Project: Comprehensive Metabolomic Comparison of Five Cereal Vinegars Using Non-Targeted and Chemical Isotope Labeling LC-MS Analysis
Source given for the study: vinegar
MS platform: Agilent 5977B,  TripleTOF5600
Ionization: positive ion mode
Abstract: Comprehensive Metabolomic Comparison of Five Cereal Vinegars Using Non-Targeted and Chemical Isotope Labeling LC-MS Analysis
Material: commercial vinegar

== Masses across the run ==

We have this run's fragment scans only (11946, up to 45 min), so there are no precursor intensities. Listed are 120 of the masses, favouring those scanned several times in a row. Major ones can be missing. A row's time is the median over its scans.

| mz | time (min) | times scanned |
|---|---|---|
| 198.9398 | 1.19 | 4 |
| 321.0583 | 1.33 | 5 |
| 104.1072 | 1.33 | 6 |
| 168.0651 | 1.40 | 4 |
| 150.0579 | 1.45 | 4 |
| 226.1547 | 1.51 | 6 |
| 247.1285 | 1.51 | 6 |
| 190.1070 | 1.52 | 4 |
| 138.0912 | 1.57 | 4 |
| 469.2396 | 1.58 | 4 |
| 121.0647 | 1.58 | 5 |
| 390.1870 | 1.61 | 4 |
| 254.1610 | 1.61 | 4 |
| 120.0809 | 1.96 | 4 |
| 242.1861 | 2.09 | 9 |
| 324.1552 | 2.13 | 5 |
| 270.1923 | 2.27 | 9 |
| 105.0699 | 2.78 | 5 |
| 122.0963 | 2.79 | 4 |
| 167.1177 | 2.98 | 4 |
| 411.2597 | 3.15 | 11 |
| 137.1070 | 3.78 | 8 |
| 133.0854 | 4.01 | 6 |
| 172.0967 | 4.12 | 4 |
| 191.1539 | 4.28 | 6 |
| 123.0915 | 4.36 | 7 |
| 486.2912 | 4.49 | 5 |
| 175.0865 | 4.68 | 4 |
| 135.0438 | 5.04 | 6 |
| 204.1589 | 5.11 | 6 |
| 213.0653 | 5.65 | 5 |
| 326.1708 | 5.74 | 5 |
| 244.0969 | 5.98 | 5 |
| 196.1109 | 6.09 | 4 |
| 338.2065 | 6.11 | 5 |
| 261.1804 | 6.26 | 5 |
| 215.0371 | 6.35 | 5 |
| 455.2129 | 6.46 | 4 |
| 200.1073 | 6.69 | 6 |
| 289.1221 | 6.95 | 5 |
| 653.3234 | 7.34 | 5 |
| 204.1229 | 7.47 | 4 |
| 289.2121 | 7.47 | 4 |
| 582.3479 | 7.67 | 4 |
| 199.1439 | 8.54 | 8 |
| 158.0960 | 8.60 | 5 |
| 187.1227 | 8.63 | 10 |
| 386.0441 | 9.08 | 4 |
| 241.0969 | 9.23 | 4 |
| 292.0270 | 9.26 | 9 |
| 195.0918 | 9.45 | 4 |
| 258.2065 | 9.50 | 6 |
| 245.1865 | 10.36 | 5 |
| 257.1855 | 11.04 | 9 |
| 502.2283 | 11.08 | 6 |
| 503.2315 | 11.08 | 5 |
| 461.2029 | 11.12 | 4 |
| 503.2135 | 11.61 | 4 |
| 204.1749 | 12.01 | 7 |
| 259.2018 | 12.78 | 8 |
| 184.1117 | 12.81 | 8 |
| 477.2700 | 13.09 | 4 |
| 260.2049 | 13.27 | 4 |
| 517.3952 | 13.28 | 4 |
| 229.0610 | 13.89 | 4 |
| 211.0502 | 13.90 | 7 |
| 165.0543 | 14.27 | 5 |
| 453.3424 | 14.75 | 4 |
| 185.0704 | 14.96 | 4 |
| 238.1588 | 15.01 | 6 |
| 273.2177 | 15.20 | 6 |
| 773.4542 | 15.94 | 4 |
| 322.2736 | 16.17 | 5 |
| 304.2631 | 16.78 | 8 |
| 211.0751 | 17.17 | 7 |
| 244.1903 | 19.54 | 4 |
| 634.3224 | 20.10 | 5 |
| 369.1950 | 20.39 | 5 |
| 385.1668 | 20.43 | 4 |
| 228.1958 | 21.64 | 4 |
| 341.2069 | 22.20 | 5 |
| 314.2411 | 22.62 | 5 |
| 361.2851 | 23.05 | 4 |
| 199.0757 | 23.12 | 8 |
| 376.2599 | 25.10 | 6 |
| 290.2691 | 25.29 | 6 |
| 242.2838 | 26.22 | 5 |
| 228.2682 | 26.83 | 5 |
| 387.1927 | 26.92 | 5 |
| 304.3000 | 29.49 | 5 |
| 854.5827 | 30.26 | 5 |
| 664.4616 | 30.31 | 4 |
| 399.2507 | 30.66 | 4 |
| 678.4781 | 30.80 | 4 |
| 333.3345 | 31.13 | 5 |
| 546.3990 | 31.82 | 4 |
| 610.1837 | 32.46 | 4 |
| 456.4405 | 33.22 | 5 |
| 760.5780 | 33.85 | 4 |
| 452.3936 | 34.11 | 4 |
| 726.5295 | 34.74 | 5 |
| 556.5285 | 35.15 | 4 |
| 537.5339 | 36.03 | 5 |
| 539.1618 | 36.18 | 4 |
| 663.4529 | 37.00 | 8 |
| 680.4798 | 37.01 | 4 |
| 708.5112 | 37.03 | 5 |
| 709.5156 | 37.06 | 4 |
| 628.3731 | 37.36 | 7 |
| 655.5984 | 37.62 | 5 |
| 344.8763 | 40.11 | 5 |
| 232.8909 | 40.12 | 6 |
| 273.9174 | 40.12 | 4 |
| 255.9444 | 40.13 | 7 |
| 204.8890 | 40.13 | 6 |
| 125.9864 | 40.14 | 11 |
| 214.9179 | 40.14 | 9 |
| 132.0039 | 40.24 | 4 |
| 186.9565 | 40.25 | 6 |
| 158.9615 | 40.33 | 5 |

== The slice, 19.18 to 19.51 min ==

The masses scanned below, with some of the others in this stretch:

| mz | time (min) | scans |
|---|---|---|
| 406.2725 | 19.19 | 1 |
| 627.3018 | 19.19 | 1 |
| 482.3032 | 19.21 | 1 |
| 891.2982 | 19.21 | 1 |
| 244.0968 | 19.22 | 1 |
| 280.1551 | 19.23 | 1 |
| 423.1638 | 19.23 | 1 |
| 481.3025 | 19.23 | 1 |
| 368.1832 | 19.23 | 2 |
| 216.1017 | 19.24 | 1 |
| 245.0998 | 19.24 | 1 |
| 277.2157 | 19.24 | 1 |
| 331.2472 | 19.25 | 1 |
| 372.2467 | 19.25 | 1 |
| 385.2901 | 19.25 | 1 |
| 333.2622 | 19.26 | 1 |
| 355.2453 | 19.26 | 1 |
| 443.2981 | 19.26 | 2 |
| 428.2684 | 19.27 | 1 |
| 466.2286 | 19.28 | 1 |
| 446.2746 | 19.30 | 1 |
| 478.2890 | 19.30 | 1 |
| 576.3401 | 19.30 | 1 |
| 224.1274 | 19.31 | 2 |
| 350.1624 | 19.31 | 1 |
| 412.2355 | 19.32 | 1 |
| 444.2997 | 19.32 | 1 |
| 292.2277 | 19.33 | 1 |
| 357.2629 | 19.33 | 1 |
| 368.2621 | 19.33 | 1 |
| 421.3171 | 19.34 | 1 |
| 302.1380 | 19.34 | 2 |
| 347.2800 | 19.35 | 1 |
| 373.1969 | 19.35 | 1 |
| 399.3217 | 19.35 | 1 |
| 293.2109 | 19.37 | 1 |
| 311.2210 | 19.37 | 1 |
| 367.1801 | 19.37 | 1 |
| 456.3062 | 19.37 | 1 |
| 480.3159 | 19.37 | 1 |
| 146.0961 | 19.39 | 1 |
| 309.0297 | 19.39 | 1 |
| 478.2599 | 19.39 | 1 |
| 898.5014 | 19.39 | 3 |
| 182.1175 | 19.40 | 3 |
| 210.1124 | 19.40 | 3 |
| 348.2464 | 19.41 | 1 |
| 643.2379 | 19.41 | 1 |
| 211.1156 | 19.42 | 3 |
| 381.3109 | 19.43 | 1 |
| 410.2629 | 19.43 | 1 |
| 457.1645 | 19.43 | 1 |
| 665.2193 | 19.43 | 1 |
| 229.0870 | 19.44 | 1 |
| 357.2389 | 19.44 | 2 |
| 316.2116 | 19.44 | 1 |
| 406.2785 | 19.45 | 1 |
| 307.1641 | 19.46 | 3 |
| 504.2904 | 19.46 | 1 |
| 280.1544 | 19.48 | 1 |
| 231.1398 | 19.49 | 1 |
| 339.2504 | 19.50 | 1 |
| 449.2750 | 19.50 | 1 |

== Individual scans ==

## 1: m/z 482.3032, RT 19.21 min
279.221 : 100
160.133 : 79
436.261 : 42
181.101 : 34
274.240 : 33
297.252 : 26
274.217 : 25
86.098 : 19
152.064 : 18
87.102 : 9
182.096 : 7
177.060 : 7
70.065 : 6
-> Fragments with one fitting formula: 86.098 C5H12N+, 70.065 C4H8N+. Often a marker: 86.098 (leucine or isoleucine immonium); isomers are possible. No formula scored well. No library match.

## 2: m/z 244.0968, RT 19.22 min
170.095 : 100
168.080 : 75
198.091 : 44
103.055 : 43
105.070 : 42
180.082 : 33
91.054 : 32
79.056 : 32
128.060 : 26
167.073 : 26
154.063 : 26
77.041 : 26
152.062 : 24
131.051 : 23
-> C14H14NO3+; most likely C14H13NO3 as [M+H]+. No structure assigned. Estimated probability 1.00.
Assigned peaks:
  m/z 198.091 C13H12NO+ loss of CH2O2
  m/z 180.082 C13H10N+ loss of CH2O2 + H2O
  m/z 168.080 C12H10N+ loss of C2H4O3
  m/z 167.073 C12H9N+•
  m/z 154.063 C8H10O3+•
  m/z 152.062 C12H8+•
  m/z 105.070 C8H9+
  m/z 103.055 C8H7+
  m/z 91.054 C7H7+
Ranked candidates for C14H13NO3 [M+H]+:
  2-(2-formylpyrrol-1-yl)-3-phenylpropanoic acid, O=Cc1cccn1C(Cc1ccccc1)C(=O)O: 0.49
  none of these: 0.51

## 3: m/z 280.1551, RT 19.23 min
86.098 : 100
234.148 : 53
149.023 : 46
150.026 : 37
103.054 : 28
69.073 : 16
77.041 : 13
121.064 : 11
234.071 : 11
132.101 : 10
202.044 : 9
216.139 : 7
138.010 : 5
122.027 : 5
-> Tentative composition C15H22NO4+. Estimated probability 0.83. Class: Carboxylic acids and derivatives.
Assigned peaks:
  m/z 234.148 C14H20NO2+ loss of CH2O2
  m/z 216.139 C14H18NO+ loss of CH2O2 + H2O
  m/z 149.023 C8H5O3+
  m/z 132.101 C6H14NO2+
  m/z 121.064 C8H9O+
  m/z 103.054 C8H7+
  m/z 86.098 C5H12N+

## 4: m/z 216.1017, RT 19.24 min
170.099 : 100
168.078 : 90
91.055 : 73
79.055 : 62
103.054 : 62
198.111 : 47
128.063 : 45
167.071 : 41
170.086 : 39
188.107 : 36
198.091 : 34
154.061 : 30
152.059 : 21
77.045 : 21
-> C13H14NO2+; most likely C13H13NO2 as [M+H]+. No structure assigned.

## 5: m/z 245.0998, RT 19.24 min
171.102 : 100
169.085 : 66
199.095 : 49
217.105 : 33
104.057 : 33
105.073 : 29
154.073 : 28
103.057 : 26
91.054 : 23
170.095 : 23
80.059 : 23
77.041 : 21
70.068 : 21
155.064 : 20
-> Precursor loses CH2O2 to 199.095. Fragments with one fitting formula: 91.054 C7H7+. Often a marker: 91.054 (benzyl or tropylium); isomers are possible. No formula scored well. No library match.

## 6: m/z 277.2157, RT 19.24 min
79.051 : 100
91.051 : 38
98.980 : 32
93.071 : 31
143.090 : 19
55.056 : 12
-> C18H29O2+; most likely C18H28O2 as [M+H]+. No structure assigned.

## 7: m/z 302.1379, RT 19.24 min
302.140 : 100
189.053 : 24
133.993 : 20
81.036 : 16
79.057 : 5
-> Tentative composition C17H20NO4+. A better scan would help confirm this.

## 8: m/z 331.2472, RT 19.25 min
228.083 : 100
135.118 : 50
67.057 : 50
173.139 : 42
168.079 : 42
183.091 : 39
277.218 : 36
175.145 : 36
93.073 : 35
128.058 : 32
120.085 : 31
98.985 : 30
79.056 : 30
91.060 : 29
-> Tentative composition C18H35O5+. Much of the strong signal is not assigned to this ion.

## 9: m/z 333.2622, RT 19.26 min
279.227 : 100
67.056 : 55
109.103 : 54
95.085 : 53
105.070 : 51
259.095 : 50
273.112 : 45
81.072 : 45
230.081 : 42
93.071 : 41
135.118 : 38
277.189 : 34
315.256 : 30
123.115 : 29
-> Tentative composition C18H37O5+.

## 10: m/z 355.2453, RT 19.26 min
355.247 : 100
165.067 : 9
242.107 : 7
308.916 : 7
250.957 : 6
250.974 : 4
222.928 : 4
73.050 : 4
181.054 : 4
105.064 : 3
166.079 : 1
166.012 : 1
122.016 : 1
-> Tentative composition C18H36NaO5+. This ion alone may not settle the call.

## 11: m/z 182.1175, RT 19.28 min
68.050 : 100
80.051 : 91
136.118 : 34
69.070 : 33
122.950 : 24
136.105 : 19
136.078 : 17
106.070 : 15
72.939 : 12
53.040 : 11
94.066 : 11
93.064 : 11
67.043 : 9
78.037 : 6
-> Ion formula C10H16NO2+; adduct and structure open. Possibly formed in the source. Much of the strong signal is not assigned to this ion.

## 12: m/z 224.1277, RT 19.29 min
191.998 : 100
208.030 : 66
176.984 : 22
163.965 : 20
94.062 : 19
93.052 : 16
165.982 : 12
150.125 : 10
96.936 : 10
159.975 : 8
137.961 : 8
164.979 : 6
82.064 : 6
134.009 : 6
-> Tentative composition C12H18NO3+. The call may need more than this one scan. Much of the strong signal is not assigned to this ion.

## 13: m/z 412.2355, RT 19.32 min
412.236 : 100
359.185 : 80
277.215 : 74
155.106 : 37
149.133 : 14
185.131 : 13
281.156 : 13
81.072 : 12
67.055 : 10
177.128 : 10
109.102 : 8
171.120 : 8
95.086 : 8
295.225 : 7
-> Fragments with one fitting formula: 149.133 C11H17+, 109.102 C8H13+, 95.086 C7H11+, 67.055 C5H7+. No formula scored well. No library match.

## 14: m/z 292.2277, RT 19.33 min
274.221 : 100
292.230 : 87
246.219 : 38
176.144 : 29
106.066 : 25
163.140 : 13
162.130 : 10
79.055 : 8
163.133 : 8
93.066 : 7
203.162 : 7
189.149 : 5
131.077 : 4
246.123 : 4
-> Tentative composition C18H30NO2+. A better scan would help confirm this.

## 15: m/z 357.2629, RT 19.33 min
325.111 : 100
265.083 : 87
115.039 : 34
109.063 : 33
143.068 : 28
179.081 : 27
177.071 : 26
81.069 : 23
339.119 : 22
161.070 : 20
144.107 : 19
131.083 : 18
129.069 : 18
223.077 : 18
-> Fragments with one fitting formula: 115.039 C5H7O3+. No formula scored well. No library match.

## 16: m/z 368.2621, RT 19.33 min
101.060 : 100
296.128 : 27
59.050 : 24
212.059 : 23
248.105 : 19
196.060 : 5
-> Fragments with one fitting formula: 101.060 C5H9O2+, 59.050 C3H7O+. Ranked ion formulas (unconfirmed): C21H38NO2S+, score 0.11. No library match.

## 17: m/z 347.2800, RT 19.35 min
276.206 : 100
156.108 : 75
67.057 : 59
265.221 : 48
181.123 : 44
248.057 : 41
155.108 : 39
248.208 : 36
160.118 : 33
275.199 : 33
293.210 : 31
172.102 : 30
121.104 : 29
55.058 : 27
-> No formula scored well. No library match.

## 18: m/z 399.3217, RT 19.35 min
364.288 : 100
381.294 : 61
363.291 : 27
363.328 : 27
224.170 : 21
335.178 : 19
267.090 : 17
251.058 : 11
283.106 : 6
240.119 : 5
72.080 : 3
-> Ion formula C22H43N2O4+; adduct and structure open. A better scan would help confirm this.

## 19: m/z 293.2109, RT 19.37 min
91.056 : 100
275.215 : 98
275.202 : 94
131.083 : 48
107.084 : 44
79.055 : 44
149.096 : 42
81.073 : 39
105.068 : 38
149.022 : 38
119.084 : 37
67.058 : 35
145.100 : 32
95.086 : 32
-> Ion formula C18H29O3+; adduct and structure open.

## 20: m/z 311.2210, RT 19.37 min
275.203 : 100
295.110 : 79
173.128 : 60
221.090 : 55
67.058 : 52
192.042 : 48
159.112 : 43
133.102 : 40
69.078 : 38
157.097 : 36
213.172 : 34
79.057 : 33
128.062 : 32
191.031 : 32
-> Ion formula C18H31O4+; adduct and structure open. Much of the strong signal is not assigned to this ion.

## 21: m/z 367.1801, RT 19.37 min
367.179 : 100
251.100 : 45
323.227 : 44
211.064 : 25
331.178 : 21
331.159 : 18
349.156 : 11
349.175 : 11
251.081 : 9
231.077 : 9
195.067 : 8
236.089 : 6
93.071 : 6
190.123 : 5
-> Precursor loses 2 H2O to 331.159. Fragments with one fitting formula: 93.071 C7H9+. No formula scored well. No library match.

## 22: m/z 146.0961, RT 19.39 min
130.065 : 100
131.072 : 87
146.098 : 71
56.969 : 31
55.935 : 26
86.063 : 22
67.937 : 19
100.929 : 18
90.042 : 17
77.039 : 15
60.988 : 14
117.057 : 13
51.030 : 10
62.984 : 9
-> Tentative composition C10H12N+. Possibly formed in the source.

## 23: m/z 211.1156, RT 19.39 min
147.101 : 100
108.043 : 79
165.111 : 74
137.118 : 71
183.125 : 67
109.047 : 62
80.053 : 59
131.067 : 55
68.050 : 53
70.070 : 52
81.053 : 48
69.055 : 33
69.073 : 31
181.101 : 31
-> Ion formula C11H16NO3+; adduct and structure open. The selected precursor is its M+1 isotope peak.

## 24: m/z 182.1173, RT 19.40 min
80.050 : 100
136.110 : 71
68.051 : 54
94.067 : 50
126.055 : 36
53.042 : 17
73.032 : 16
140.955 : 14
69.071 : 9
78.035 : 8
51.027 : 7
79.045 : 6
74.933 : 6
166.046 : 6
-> Ion formula C10H16NO2+; adduct and structure open. Possibly formed in the source.

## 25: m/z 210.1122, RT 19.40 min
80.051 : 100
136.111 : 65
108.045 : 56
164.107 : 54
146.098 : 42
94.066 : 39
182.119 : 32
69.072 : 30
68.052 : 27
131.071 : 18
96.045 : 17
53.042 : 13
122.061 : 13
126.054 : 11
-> C11H16NO3+; most likely C11H15NO3 as [M+H]+. No structure assigned. Estimated probability 0.97. Class: Carboxylic acids and derivatives.
Assigned peaks:
  m/z 182.119 C10H16NO2+ loss of CO
  m/z 164.107 C10H14NO+ loss of CH2O2
  m/z 146.098 C10H12N+ loss of CH2O2 + H2O
  m/z 136.111 C9H14N+ loss of C2H2O3
  m/z 131.071 C6H11O3+ loss of C5H5N
  m/z 126.054 C6H8NO2+ loss of C5H8O
  m/z 122.061 C7H8NO+ loss of C4H8O2
  m/z 108.045 C6H6NO+
  m/z 96.045 C5H6NO+
  m/z 94.066 C6H8N+
Ranked candidates for C11H15NO3 [M+H]+:
  2-(2-formylpyrrol-1-yl)-4-methylpentanoic acid, CC(C)CC(C(=O)O)n1cccc1C=O: 0.24
  2-(2-formylpyrrol-1-yl)-3-methylpentanoic acid, CCC(C)C(C(=O)O)n1cccc1C=O: 0.15
  6-(5-formyl-1H-pyrrol-2-yl)hexanoic acid, O=Cc1ccc(CCCCCC(=O)O)[nH]1: 0.05
  none of these: 0.56

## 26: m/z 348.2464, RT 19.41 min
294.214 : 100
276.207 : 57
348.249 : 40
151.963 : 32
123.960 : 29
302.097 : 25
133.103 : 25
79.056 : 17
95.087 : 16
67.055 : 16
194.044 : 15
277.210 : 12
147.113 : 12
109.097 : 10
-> Fragments with one fitting formula: 147.113 C6H15N2O2+, 67.055 C5H7+. No formula scored well. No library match.

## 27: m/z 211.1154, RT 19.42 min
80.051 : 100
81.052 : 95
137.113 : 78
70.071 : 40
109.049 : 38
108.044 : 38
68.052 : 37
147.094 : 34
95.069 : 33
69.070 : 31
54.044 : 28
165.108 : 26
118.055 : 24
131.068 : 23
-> Ion formula C11H16NO3+; adduct and structure open. The selected precursor is its M+1 isotope peak.

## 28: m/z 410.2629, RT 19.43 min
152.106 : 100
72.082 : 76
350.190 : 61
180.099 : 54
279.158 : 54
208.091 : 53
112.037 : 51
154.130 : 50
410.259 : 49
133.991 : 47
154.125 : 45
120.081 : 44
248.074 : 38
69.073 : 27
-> Fragments with one fitting formula: 120.081 C8H10N+. Often a marker: 120.081 (phenylalanine immonium); isomers are possible. No formula scored well. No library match.

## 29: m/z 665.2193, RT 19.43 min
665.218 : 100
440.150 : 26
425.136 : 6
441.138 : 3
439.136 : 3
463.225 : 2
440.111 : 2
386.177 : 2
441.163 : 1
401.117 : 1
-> C33H38NaO13+; most likely C33H38O13 as [M+Na]+. No structure assigned. Estimated probability 0.88. Class: Furanoid lignans. This ion alone may not settle the call.
Assigned peaks:
  m/z 665.218 C33H38NaO13+ precursor
  m/z 439.136 C22H24NaO8+
  m/z 425.136 C25H22NaO5+

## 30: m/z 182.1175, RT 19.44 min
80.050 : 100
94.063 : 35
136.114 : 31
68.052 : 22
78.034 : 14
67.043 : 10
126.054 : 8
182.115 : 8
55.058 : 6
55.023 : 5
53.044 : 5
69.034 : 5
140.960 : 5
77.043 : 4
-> Ion formula C10H16NO2+; adduct and structure open. Possibly formed in the source. Estimated probability 0.95.
Assigned peaks:
  m/z 126.054 C6H8NO2+ loss of C4H8
  m/z 80.050 C5H6N+
  m/z 78.034 C5H4N+
  m/z 69.034 C4H5O+

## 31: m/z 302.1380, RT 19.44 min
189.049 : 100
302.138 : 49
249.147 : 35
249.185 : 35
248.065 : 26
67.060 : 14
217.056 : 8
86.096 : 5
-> Tentative composition C15H21NNaO4+. This ion alone may not settle the call. Much of the strong signal is not assigned to this ion.

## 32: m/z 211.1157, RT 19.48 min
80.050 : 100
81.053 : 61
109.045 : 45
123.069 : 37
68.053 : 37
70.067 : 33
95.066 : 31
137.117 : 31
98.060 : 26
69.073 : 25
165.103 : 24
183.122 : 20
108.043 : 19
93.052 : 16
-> Ion formula C11H16NO3+; adduct and structure open. The selected precursor is its M+1 isotope peak.

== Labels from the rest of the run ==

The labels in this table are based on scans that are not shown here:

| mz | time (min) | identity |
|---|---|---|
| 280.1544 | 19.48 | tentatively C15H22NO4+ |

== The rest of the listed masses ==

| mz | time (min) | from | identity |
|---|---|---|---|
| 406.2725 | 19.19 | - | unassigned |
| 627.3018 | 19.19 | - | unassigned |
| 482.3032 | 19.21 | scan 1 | unassigned |
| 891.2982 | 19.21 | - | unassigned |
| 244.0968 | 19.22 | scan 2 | probably C14H13NO3 [M+H]+ |
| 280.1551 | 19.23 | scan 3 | tentatively C15H22NO4+ |
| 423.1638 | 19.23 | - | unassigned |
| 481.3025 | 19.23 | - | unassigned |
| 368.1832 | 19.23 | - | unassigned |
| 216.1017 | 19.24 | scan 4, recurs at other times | probably C13H13NO2 [M+H]+ (perhaps background, or a peak's tail) |
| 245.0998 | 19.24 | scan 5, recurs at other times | unassigned (perhaps background, or a peak's tail) |
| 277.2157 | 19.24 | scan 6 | probably C18H28O2 [M+H]+ |
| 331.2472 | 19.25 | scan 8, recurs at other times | tentatively C18H35O5+ (the spectrum may be mixed) (perhaps background, or a peak's tail) |
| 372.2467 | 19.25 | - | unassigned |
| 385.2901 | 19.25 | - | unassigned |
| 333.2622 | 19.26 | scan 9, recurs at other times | tentatively C18H37O5+ (perhaps background, or a peak's tail) |
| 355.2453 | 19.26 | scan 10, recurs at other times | tentatively C18H36NaO5+ (perhaps background, or a peak's tail) |
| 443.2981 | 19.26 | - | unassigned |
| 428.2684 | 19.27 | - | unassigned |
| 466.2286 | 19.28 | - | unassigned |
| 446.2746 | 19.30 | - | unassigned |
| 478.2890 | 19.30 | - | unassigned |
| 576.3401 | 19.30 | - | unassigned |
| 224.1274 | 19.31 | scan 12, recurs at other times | tentatively C12H18NO3+ (the spectrum may be mixed) (perhaps background, or a peak's tail) |
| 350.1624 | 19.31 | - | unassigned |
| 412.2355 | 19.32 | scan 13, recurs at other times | unassigned (perhaps background, or a peak's tail) |
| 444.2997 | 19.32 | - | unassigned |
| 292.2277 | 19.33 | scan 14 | tentatively C18H30NO2+ |
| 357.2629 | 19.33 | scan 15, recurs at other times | unassigned (perhaps background, or a peak's tail) |
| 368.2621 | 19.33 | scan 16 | unassigned |
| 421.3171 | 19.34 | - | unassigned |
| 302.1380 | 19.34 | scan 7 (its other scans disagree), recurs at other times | tentatively C17H20NO4+ (perhaps background, or a peak's tail) |
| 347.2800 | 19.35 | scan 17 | unassigned |
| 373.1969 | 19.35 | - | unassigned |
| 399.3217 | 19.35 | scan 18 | probably C22H43N2O4+ |
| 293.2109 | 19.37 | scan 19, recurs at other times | probably C18H29O3+ (perhaps background, or a peak's tail) |
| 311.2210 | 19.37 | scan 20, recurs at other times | probably C18H31O4+ (the spectrum may be mixed) (perhaps background, or a peak's tail) |
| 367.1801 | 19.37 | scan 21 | unassigned |
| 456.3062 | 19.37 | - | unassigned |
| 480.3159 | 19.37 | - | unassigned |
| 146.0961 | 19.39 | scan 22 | tentatively C10H12N+ |
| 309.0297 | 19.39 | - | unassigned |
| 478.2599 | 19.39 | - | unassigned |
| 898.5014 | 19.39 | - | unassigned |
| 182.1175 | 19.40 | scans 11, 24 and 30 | probably C10H16NO2+ (the spectrum may be mixed) |
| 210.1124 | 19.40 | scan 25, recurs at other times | probably C11H15NO3 [M+H]+ (perhaps background, or a peak's tail) |
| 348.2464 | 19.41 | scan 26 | unassigned |
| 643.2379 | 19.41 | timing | probably [M+H]+ of the molecule that gives 665.2193 (C33H38O13) |
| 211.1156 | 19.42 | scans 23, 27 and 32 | perhaps an isotope peak of C11H16NO3+ |
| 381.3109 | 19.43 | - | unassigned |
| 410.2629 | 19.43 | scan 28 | unassigned |
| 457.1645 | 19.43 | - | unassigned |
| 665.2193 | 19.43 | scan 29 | probably C33H38O13 [M+Na]+ |
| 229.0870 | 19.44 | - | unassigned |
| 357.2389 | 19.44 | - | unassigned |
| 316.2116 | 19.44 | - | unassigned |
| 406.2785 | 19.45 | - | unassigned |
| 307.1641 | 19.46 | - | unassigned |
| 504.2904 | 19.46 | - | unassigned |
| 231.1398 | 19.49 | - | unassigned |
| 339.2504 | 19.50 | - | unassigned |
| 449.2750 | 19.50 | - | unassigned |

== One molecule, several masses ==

- At 19.43 min, 2 masses probably come from one molecule, C33H38O13: 665.2193 [M+Na]+ and 643.2379 [M+H]+.